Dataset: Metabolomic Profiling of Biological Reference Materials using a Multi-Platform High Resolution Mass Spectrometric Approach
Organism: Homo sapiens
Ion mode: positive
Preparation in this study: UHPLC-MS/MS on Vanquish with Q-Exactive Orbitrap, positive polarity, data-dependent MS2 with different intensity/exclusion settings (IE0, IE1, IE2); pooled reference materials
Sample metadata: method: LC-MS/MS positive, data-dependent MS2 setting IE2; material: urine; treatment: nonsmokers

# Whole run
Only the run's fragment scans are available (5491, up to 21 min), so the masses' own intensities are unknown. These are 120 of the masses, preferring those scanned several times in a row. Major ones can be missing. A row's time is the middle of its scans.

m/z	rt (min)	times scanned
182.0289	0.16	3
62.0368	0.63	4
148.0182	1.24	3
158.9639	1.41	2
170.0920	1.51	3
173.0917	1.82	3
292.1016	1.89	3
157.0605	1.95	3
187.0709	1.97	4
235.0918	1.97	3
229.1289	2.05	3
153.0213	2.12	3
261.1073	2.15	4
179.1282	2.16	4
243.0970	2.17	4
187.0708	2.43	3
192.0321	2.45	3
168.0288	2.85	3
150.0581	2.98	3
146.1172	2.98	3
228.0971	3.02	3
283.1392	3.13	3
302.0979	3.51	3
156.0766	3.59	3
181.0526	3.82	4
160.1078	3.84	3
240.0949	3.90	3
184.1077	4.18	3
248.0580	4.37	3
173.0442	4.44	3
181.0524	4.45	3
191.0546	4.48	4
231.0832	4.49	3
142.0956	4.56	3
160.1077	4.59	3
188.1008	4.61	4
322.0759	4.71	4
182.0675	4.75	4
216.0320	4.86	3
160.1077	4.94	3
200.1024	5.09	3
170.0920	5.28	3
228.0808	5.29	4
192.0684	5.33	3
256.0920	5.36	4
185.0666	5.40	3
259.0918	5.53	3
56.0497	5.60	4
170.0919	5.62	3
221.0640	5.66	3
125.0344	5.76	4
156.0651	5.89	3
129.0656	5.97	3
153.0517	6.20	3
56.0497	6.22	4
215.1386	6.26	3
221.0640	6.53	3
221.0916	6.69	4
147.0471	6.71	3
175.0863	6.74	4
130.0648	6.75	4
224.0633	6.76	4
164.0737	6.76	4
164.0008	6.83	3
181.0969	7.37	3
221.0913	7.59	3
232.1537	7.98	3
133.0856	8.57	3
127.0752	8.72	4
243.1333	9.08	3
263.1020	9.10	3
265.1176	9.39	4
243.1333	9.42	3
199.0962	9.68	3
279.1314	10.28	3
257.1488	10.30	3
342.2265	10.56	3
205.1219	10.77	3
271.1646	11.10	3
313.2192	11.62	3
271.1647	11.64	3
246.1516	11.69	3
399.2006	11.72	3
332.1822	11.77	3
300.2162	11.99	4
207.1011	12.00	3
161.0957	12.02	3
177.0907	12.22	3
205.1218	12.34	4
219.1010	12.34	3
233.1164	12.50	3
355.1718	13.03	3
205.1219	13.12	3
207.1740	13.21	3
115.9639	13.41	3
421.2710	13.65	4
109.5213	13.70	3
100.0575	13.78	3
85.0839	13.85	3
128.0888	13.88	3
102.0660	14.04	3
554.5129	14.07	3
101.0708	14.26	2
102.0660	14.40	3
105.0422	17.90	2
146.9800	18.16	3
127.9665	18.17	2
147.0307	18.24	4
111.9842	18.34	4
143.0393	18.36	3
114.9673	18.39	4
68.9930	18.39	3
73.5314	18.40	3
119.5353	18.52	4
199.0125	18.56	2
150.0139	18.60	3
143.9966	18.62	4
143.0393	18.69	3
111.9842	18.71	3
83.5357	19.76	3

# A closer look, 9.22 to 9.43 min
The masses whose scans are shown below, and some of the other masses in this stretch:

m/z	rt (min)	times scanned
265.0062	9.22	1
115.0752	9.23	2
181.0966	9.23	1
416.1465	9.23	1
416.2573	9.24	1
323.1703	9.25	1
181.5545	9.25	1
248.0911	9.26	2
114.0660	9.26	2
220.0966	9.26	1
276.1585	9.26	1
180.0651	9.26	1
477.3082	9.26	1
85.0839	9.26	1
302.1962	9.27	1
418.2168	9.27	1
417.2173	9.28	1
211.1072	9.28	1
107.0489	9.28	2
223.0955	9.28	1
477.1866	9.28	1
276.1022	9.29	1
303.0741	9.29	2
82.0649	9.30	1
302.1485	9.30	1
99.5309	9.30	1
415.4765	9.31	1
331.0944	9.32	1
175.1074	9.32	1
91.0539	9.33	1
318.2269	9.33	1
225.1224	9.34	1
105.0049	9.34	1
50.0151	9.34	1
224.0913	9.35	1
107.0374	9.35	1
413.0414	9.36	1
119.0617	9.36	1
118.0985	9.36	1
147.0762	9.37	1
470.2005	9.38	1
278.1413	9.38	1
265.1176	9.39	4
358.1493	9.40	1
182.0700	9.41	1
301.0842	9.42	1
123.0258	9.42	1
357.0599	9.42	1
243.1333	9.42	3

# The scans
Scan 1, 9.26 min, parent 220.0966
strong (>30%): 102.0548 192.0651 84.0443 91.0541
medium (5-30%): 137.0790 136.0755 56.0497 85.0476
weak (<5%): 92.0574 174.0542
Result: Fragments: 192.0651 C10H10NO3+, 102.0548 C4H8NO2+. The ion is C12H14NO3+. Confidence 0.96.

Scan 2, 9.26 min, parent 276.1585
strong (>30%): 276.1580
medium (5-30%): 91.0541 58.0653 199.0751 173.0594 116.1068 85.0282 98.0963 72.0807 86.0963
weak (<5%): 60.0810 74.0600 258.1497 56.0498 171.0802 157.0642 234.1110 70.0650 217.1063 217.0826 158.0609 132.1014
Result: Assigned ions: 199.0751 C13H11O2+, 173.0594 C11H9O2+, 116.1068 C6H14NO+, 91.0541 C7H7+, 85.0282 C4H5O2+, 58.0653 C3H8N+. [M+H]+ of C16H21NO3; a weak lead is 4-Hydroxypropranolol, CC(C)NCC(O)COc1ccc(O)c2ccccc12 or something close to it. Confidence 0.52.
Possible structures for C16H21NO3 [M+H]+ (probability): 40% 4-Hydroxypropranolol, CC(C)NCC(O)COc1ccc(O)c2ccccc12; 60% something else

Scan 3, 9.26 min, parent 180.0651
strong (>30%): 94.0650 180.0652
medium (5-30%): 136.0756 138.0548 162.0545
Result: C9H9NO3, seen as [M+H]+. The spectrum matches 4-Acetamidobenzoic acid, O=C(O)c1ccc(NC(C)=O)cc1 (MSI level 2).

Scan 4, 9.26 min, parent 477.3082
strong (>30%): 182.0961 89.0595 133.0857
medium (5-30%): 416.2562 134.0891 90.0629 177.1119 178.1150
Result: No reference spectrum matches. Formula: undetermined. Fragments with one fitting formula: 133.0857 C6H13O3+, 89.0595 C4H9O2+.

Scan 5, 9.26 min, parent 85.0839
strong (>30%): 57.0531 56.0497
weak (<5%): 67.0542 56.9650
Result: The ion is C5H10N+. What was isolated is the M+1 isotope of that ion.

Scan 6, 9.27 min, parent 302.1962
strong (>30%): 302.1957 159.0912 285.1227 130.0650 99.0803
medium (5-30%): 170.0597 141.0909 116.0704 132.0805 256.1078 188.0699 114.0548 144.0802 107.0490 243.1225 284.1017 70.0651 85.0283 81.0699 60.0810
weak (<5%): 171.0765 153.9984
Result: C15H28NO5+; most likely C15H27NO5 as [M+H]+. No structure assigned. A better scan would help confirm this. Confidence 0.81.

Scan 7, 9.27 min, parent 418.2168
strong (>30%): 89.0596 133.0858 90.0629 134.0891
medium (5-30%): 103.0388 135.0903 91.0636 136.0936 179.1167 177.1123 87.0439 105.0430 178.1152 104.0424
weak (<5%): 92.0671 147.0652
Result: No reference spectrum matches. Formula: undetermined. Fragments with one fitting formula: 133.0858 C6H13O3+, 103.0388 C4H7O3+, 89.0596 C4H9O2+, 87.0439 C4H7O2+.

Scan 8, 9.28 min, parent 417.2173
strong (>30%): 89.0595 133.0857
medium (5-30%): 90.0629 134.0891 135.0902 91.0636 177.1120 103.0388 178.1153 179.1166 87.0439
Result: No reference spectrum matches. Formula: undetermined. Fragments with one fitting formula: 133.0857 C6H13O3+, 103.0388 C4H7O3+, 89.0595 C4H9O2+, 87.0439 C4H7O2+.

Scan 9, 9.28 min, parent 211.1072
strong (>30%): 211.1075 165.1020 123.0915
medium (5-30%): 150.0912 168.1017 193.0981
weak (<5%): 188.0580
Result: Fragments: 165.1020 C9H13N2O+, 150.0912 C9H12NO+, 123.0915 C7H11N2+. C10H15N2O3+; most likely C10H14N2O3 as [M+H]+. No structure assigned. Confidence 0.74.

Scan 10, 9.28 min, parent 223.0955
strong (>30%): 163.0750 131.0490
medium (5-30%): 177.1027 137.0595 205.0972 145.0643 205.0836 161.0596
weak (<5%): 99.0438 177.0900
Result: Assigned product ions: 163.0750 C10H11O2+, 161.0596 C10H9O2+, 145.0643 C10H9O+, 137.0595 C8H9O2+, 131.0490 C9H7O+, 99.0438 C5H7O2+. The ion is C12H15O4+. Confidence 1.00. Class: Phenols. May be an in-source fragment.

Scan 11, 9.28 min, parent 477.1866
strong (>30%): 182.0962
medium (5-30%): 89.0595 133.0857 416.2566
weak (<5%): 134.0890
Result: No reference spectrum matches. Candidate ion formulas, none certain: C23H29N2O9+, score 0.22. Fragments with one fitting formula: 133.0857 C6H13O3+, 89.0595 C4H9O2+.

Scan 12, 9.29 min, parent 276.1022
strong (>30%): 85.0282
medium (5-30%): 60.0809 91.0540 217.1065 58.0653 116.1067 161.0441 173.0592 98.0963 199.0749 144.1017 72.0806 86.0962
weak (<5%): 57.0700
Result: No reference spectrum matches. Candidate ion formulas, none certain: C15H15FNO3+, score 0.63; C18H14NO2+, score 0.10. The first would be C15H14FNO3 as [M+H]+. Assuming C15H15FNO3+: fragments: 91.0540 C7H7+, 85.0282 C4H5O2+, 60.0809 C3H10N+.

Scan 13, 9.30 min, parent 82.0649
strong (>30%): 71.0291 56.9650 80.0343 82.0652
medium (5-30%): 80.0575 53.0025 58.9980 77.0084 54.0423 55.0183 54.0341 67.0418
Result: The ion is C5H8N+. Another ion of the same compound would help confirm this. Much of the strong signal is not assigned to this ion.

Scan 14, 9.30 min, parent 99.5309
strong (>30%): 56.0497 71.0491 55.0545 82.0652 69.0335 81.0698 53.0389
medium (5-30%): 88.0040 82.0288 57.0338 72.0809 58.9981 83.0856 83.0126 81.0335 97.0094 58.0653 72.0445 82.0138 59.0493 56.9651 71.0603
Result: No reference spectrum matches. Formula: undetermined.

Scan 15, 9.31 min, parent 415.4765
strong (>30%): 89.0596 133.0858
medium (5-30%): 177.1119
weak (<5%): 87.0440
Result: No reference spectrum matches. Formula: undetermined. Fragments with one fitting formula: 133.0858 C6H13O3+, 89.0596 C4H9O2+.

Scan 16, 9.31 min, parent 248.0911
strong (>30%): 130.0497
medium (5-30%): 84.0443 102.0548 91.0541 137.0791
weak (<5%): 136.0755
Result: Fragments: 130.0497 C5H8NO3+, 102.0548 C4H8NO2+, 84.0443 C4H6NO+. [M+H-H2O]+ of C13H15NO5; a weak lead is N-Phenylacetylglutamic acid, O=C(O)CCC(NC(=O)Cc1ccccc1)C(=O)O or something close to it. Confidence 0.62.
Possible structures for C13H15NO5 [M+H-H2O]+ (probability): 44% N-Phenylacetylglutamic acid, O=C(O)CCC(NC(=O)Cc1ccccc1)C(=O)O; 56% something else

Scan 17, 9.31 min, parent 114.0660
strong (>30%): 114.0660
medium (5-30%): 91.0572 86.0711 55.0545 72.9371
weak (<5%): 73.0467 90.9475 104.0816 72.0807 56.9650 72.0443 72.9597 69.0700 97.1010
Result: Best ion formula, uncertain: C4H8N3O+. May be an in-source fragment.

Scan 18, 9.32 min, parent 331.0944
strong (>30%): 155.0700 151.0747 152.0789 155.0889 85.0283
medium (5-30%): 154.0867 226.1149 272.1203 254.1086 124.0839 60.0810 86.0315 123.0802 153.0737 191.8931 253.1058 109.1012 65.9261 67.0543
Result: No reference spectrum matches. Candidate ion formulas, none certain: C13H19N2O6S+, score 0.13. Fragments with one fitting formula: 155.0700 C8H11O3+, 123.0802 C8H11O+, 109.1012 C8H13+, 85.0283 C4H5O2+, 60.0810 C3H10N+.

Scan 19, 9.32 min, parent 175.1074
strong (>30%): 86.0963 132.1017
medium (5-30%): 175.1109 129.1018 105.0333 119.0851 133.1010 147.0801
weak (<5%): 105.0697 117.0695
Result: C7H15N2O3+; most likely C7H14N2O3 as [M+H]+. No structure assigned. A better scan would help confirm this. Confidence 0.93.
Possible structures for C7H14N2O3 [M+H]+ (probability): 36% 2-(carbamoylamino)-3-methylpentanoic acid, CCC(C)C(NC(N)=O)C(=O)O; 3% CC(C)CC(NC(N)=O)C(=O)O; 61% something else

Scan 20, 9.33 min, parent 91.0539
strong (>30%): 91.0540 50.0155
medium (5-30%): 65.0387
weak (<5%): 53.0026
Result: Best ion formula, uncertain: C7H7+. A better scan would help confirm this. Confidence 0.72.

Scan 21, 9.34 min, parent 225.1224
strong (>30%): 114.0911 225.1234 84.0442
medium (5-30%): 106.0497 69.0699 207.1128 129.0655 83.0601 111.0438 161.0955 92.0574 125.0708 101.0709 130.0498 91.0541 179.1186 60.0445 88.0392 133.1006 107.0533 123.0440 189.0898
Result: Fragments: 114.0911 C6H12NO+, 106.0497 C3H8NO3+, 84.0442 C4H6NO+, 69.0699 C5H9+. The ion is C11H17N2O3+. Confidence 1.00.

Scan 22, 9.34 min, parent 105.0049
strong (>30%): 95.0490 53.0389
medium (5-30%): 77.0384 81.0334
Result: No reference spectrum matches. Formula: undetermined.

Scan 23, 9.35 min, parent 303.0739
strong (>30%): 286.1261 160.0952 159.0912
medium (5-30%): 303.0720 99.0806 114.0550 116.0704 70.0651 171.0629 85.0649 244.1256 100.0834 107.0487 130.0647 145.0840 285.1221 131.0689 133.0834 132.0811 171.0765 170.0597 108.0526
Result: The ion is C13H16KN2O4+. Another ion of the same compound would help confirm this.

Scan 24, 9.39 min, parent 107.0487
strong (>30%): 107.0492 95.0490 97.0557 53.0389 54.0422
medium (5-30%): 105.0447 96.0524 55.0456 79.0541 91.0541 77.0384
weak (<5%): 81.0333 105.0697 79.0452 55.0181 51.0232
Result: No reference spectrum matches. Formula: undetermined. Losses from the precursor: CO to 79.0541. Fragments with one fitting formula: 91.0541 C7H7+, 79.0541 C6H7+, 77.0384 C6H5+, 53.0389 C4H5+.

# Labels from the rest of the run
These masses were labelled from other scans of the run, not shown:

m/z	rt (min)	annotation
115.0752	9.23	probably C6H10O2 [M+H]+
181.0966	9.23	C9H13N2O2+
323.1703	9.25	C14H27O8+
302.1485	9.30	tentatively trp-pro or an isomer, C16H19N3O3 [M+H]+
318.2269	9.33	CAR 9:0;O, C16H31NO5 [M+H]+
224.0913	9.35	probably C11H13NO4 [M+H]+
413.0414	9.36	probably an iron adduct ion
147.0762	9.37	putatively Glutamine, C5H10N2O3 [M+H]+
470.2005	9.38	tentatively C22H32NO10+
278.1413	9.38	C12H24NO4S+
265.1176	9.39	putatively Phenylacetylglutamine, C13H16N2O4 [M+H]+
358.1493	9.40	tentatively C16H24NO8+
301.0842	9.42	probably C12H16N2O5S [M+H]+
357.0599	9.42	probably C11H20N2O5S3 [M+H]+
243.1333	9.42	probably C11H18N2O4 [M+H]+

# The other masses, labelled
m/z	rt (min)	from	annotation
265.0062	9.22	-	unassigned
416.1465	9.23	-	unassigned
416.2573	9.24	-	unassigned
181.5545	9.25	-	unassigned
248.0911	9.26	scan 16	tentatively N-Phenylacetylglutamic acid or an isomer, C13H15NO5 [M+H-H2O]+
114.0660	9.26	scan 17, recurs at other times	tentatively C4H8N3O+ (perhaps background, or a peak's tail)
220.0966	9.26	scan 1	C12H14NO3+
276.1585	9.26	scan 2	tentatively 4-Hydroxypropranolol or an isomer, C16H21NO3 [M+H]+
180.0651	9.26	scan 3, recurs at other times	putatively 4-Acetamidobenzoic acid, C9H9NO3 [M+H]+ (perhaps background, or a peak's tail)
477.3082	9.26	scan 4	unassigned
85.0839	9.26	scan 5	perhaps an isotope peak of C5H10N+
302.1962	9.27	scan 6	probably C15H27NO5 [M+H]+
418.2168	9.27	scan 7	unassigned
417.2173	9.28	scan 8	unassigned
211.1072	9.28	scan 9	probably C10H14N2O3 [M+H]+
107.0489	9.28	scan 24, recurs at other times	unassigned (perhaps background, or a peak's tail)
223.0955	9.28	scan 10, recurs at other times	C12H15O4+ (perhaps background, or a peak's tail)
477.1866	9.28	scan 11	unassigned
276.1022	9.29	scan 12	unassigned
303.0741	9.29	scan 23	probably C13H16KN2O4+
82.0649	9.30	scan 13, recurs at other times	probably C5H8N+ (the spectrum may be mixed) (perhaps background, or a peak's tail)
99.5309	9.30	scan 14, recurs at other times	unassigned (perhaps background, or a peak's tail)
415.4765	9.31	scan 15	unassigned
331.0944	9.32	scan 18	unassigned
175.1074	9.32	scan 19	probably C7H14N2O3 [M+H]+
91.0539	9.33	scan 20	tentatively C7H7+
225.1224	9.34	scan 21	C11H17N2O3+
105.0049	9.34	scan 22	unassigned
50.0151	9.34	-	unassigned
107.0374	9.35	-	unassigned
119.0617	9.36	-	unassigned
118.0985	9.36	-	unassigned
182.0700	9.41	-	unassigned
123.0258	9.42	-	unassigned